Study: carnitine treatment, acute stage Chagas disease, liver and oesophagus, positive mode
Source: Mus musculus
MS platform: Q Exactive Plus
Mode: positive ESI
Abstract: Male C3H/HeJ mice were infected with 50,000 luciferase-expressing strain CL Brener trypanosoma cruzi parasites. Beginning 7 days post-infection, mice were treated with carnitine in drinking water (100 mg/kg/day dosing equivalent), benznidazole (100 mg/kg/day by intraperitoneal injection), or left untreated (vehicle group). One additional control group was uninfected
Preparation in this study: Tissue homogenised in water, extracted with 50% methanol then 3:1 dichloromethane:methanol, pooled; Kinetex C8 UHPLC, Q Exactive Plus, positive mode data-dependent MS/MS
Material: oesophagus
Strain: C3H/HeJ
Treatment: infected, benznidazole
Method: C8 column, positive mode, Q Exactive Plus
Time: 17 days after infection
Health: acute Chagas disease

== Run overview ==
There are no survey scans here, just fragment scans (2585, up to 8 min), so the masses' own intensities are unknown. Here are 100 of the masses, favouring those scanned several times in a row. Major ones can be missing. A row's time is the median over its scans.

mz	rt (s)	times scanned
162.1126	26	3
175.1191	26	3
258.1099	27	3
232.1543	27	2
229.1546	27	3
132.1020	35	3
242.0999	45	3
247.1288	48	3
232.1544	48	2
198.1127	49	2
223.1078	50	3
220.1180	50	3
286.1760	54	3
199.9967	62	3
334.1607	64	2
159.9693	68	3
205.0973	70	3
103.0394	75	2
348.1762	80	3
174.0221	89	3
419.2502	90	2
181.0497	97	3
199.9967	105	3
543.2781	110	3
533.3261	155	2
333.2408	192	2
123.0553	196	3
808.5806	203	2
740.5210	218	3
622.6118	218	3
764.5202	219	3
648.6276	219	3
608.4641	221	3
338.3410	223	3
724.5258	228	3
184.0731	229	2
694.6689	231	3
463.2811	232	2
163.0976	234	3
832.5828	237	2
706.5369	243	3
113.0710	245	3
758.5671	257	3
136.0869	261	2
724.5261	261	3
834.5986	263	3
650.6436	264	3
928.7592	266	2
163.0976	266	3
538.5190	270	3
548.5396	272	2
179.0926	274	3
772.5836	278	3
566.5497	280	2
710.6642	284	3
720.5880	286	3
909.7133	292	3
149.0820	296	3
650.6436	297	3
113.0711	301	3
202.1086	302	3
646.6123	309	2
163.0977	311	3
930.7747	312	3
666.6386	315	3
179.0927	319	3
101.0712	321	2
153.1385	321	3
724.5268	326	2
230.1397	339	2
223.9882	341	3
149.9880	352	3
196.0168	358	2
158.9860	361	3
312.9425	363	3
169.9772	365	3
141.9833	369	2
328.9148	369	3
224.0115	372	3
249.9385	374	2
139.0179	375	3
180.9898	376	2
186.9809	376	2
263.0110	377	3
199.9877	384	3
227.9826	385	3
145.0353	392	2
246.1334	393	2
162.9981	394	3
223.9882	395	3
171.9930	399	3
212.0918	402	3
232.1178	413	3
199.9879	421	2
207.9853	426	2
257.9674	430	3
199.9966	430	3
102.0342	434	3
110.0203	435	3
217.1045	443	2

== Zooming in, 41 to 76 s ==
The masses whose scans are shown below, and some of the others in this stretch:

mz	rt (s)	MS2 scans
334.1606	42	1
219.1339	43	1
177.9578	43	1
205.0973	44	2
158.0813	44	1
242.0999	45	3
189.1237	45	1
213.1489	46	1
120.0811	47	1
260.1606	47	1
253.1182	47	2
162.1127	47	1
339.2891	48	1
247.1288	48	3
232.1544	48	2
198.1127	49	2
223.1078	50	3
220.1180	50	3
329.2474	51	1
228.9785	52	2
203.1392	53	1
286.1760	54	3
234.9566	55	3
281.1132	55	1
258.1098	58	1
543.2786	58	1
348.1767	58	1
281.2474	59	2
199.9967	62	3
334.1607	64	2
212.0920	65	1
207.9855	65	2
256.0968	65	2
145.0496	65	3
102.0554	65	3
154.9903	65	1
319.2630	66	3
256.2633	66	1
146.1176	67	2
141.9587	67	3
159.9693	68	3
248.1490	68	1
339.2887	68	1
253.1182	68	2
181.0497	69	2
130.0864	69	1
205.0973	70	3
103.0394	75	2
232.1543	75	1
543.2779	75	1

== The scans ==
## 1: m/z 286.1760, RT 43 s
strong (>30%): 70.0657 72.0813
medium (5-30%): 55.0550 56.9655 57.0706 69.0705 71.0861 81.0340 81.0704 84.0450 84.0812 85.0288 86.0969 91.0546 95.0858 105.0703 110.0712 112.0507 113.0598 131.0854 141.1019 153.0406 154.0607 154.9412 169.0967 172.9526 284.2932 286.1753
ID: Fragments: 72.0813 C4H10N+, 70.0657 C4H8N+. Likely formula C13H23N3O4 ([M+H]+, ion C13H24N3O4+). Likely class: Carboxylic acids and derivatives.

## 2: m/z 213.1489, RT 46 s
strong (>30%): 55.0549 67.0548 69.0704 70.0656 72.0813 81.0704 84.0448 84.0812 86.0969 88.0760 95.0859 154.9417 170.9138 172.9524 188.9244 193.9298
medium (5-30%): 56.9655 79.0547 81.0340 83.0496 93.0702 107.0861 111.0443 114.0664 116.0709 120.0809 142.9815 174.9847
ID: By mass alone: 95.0859 C7H11+, 81.0704 C6H9+, 69.0704 C5H9+, 67.0548 C5H7+, 55.0549 C4H7+.

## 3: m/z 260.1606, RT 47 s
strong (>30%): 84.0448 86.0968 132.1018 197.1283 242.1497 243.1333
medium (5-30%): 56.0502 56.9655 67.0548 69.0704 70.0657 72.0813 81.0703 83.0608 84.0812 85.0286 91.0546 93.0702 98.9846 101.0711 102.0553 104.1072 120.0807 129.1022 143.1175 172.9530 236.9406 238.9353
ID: Fragment formulas: 197.1283 C10H17N2O2+, 132.1018 C6H14NO2+, 86.0968 C5H12N+, 84.0448 C4H6NO+. Likely formula C11H21N3O4 ([M+H]+, ion C11H22N3O4+). Likely class: Carboxylic acids and derivatives.

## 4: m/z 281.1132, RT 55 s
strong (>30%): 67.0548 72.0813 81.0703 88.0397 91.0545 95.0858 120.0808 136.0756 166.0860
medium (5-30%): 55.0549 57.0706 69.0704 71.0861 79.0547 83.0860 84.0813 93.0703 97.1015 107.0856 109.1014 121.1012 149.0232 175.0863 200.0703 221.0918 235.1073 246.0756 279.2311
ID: Assigned ions: 166.0860 C9H12NO2+, 120.0808 C8H10N+, 81.0703 C6H9+. [M+H]+ of C13H16N2O5: Asp-Phe, NC(CC(=O)O)C(=O)NC(Cc1ccccc1)C(=O)O, or an isomer much like it. Likely class: Carboxylic acids and derivatives.

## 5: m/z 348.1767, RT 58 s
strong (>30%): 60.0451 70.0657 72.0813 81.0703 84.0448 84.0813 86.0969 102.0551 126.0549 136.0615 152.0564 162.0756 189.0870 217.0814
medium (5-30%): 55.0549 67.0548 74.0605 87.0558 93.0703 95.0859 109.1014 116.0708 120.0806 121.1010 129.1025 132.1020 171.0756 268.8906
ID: Fragments: 136.0615 C4H10NO4+, 70.0657 C4H8N+, 60.0451 C2H6NO+. Likely formula C14H25N3O7 ([M+H]+, ion C14H26N3O7+).

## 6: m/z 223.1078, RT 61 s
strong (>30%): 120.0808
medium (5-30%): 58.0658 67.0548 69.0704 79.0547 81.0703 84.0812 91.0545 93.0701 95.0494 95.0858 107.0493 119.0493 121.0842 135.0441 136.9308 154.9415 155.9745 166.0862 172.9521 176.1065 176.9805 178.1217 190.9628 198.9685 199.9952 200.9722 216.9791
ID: Peaks explained: 120.0808 C8H10N+, 91.0545 C7H7+. Likely formula C11H14N2O3 ([M+H]+, ion C11H15N2O3+). Likely class: Carboxylic acids and derivatives.
Structure candidates for C11H14N2O3 [M+H]+, most likely first:
38% Glycyl-phenylalanine, NCC(=O)NC(Cc1ccccc1)C(=O)O
62% other

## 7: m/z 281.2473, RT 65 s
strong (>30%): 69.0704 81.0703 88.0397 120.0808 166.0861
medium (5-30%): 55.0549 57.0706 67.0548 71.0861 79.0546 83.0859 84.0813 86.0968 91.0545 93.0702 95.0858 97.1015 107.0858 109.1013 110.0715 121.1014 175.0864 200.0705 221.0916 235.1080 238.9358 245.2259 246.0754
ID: Neutral losses: 2 H2O to 245.2259. By mass alone: 95.0858 C7H11+, 83.0859 C6H11+, 81.0703 C6H9+, 69.0704 C5H9+, 55.0549 C4H7+.

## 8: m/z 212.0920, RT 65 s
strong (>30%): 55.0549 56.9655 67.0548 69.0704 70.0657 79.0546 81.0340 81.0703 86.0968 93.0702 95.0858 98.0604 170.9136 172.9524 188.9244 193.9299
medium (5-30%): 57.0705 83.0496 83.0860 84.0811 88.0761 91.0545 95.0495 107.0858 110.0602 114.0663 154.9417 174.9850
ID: Tentative composition C10H14NO4+. This scan alone may not settle the call.

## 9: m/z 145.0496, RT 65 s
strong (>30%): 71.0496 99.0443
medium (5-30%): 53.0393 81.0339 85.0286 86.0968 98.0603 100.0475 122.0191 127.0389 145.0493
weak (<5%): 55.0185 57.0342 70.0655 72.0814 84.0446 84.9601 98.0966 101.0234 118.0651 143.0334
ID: Neutral losses: H2O to 127.0389, CH2O2 to 99.0443, CH2O2 + H2O to 81.0339, C2H2O3 to 71.0496. By mass alone: 99.0443 C5H7O2+, 85.0286 C4H5O2+, 81.0339 C5H5O+, 71.0496 C4H7O+, 53.0393 C4H5+.

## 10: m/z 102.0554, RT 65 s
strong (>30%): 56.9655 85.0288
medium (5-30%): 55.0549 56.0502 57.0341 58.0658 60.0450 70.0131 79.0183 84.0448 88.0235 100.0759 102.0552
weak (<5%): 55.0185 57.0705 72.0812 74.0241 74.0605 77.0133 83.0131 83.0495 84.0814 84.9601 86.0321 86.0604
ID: Assigned product ions: 85.0288 C4H5O2+, 60.0450 C2H6NO+, 57.0341 C3H5O+. Likely formula C4H7NO2 ([M+H]+, ion C4H8NO2+).
Structure candidates for C4H7NO2 [M+H]+, most likely first:
10% Acetoacetamide, CC(=O)CC(N)=O
90% other

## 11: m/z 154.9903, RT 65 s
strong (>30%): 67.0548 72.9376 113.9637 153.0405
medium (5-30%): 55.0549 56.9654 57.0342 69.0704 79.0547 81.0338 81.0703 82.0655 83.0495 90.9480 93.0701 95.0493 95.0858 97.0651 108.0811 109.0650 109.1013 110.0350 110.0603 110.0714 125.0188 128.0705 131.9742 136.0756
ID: Reads as iron adduct ion (FeC4H7N2O+).

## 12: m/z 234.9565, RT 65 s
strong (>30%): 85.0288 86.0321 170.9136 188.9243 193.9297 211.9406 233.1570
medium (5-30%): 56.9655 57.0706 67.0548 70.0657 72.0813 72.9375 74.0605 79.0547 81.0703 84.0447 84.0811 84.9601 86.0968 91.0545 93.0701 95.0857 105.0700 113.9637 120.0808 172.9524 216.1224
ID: Reads as inorganic or metal-containing ion. This scan alone may not settle the call.

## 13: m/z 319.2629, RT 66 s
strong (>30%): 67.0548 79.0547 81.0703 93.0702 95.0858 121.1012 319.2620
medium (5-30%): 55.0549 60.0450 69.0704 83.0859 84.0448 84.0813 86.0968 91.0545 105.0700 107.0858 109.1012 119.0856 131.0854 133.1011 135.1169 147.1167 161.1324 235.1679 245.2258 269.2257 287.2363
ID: By mass alone: 121.1012 C9H13+, 95.0858 C7H11+, 93.0702 C7H9+, 81.0703 C6H9+, 67.0548 C5H7+.

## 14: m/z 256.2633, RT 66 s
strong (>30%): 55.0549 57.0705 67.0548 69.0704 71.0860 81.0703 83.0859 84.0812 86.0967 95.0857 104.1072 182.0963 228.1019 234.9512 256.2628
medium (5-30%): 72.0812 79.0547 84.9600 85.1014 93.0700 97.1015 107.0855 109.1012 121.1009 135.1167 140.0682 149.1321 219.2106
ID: Assigned product ions: 95.0857 C7H11+, 81.0703 C6H9+, 71.0860 C5H11+, 69.0704 C5H9+, 57.0705 C4H9+, 55.0549 C4H7+. Tentative composition C16H34NO+.

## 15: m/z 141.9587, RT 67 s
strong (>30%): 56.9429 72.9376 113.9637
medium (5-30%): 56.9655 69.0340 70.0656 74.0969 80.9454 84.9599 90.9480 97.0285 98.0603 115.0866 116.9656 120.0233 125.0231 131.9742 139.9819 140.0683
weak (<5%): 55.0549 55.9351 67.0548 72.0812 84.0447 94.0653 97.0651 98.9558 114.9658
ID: Reads as iron adduct ion (FeC3H4NO2+).

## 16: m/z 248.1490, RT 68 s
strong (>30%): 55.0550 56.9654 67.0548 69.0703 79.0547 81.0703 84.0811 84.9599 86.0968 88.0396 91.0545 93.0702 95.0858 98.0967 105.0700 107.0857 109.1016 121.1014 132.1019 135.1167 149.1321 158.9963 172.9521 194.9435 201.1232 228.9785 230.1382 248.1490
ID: Assigned product ions: 230.1382 C11H20NO4+, 86.0968 C5H12N+. Tentative composition C11H22NO5+.

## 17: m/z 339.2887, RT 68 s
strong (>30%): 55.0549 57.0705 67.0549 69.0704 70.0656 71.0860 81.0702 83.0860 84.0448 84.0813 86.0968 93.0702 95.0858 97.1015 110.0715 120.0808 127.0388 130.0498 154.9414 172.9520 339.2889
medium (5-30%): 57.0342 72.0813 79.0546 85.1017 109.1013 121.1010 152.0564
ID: By mass alone: 110.0715 C5H8N3+, 95.0858 C7H11+, 84.0448 C4H6NO+, 81.0702 C6H9+, 69.0704 C5H9+. Commonly read as 110.0715 (histidine immonium), 84.0448 (glutamate or glutamine fragment), though other structures fit.

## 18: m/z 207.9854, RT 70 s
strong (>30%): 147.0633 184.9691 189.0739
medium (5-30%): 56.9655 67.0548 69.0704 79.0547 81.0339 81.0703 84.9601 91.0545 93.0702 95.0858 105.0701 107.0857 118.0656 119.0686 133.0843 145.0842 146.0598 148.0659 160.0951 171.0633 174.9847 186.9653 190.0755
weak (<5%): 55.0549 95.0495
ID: No confident match or formula.

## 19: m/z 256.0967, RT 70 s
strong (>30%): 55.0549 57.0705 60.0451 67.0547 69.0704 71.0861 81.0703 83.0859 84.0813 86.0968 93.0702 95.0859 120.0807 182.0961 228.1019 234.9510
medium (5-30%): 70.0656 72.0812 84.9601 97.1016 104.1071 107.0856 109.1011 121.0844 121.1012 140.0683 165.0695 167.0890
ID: Tentative composition C15H14NO3+. The call may need more than this one scan.

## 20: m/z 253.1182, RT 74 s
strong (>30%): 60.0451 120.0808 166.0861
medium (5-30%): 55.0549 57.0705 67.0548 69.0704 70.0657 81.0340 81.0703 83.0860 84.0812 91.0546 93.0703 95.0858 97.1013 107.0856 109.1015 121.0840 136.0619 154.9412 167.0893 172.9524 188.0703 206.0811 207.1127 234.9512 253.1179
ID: The precursor loses C3H5NO2 (a serine residue) to 166.0861. Diagnostic: 120.0808 phenylalanine immonium. Formula C12H16N2O4, ion [M+H]+. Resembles Ser-phe (NC(CO)C(=O)NC(Cc1ccccc1)C(=O)O) but not peak for peak; possibly an isomer.

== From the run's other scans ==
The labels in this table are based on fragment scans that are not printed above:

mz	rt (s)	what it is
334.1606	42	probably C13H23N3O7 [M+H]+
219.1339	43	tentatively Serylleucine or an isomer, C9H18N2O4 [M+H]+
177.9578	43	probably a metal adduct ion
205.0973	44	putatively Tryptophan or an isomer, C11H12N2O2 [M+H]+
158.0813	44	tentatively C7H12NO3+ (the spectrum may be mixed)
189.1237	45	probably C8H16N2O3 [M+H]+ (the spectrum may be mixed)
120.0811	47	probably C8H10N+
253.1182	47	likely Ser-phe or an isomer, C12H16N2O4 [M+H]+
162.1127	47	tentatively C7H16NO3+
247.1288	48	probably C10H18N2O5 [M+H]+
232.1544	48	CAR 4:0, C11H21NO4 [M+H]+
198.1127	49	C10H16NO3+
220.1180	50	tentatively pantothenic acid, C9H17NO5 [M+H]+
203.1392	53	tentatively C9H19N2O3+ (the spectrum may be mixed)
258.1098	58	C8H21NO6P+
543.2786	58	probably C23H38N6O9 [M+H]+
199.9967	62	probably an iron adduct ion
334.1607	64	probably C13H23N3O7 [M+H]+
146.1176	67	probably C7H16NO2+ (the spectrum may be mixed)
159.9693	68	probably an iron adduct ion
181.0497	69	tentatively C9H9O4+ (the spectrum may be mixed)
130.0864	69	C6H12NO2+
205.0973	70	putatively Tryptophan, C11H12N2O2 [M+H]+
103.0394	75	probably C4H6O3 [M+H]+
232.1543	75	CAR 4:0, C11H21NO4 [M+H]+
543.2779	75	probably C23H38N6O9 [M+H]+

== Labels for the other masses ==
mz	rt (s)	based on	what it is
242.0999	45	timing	probably [M+Na]+ of the molecule that gives 220.1180 (tentatively pantothenic acid)
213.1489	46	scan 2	no label
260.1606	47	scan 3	probably C11H21N3O4 [M+H]+
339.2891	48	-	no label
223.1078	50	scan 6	probably C11H14N2O3 [M+H]+
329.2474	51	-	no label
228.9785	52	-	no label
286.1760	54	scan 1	probably C13H23N3O4 [M+H]+
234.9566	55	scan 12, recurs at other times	probably an inorganic or metal-containing ion (perhaps background, or a peak's tail)
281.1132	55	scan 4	Asp-Phe or an isomer, C13H16N2O5 [M+H]+
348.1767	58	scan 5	probably C14H25N3O7 [M+H]+
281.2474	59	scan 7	no label
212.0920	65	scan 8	tentatively C10H14NO4+
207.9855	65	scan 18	no label
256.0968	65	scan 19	tentatively C15H14NO3+
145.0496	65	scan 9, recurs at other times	no label (perhaps background, or a peak's tail)
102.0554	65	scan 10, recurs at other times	probably C4H7NO2 [M+H]+ (perhaps background, or a peak's tail)
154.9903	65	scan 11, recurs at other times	probably an iron adduct ion (perhaps background, or a peak's tail)
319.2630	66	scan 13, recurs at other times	no label (perhaps background, or a peak's tail)
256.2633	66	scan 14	tentatively C16H34NO+
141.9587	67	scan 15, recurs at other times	probably an iron adduct ion (perhaps background, or a peak's tail)
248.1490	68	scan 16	tentatively C11H22NO5+
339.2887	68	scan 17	no label
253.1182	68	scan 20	tentatively Ser-phe or an isomer, C12H16N2O4 [M+H]+

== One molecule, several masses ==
- At 50 s, 2 masses probably come from one molecule, tentatively pantothenic acid (C9H17NO5): 220.1180 [M+H]+ and 242.0999 [M+Na]+.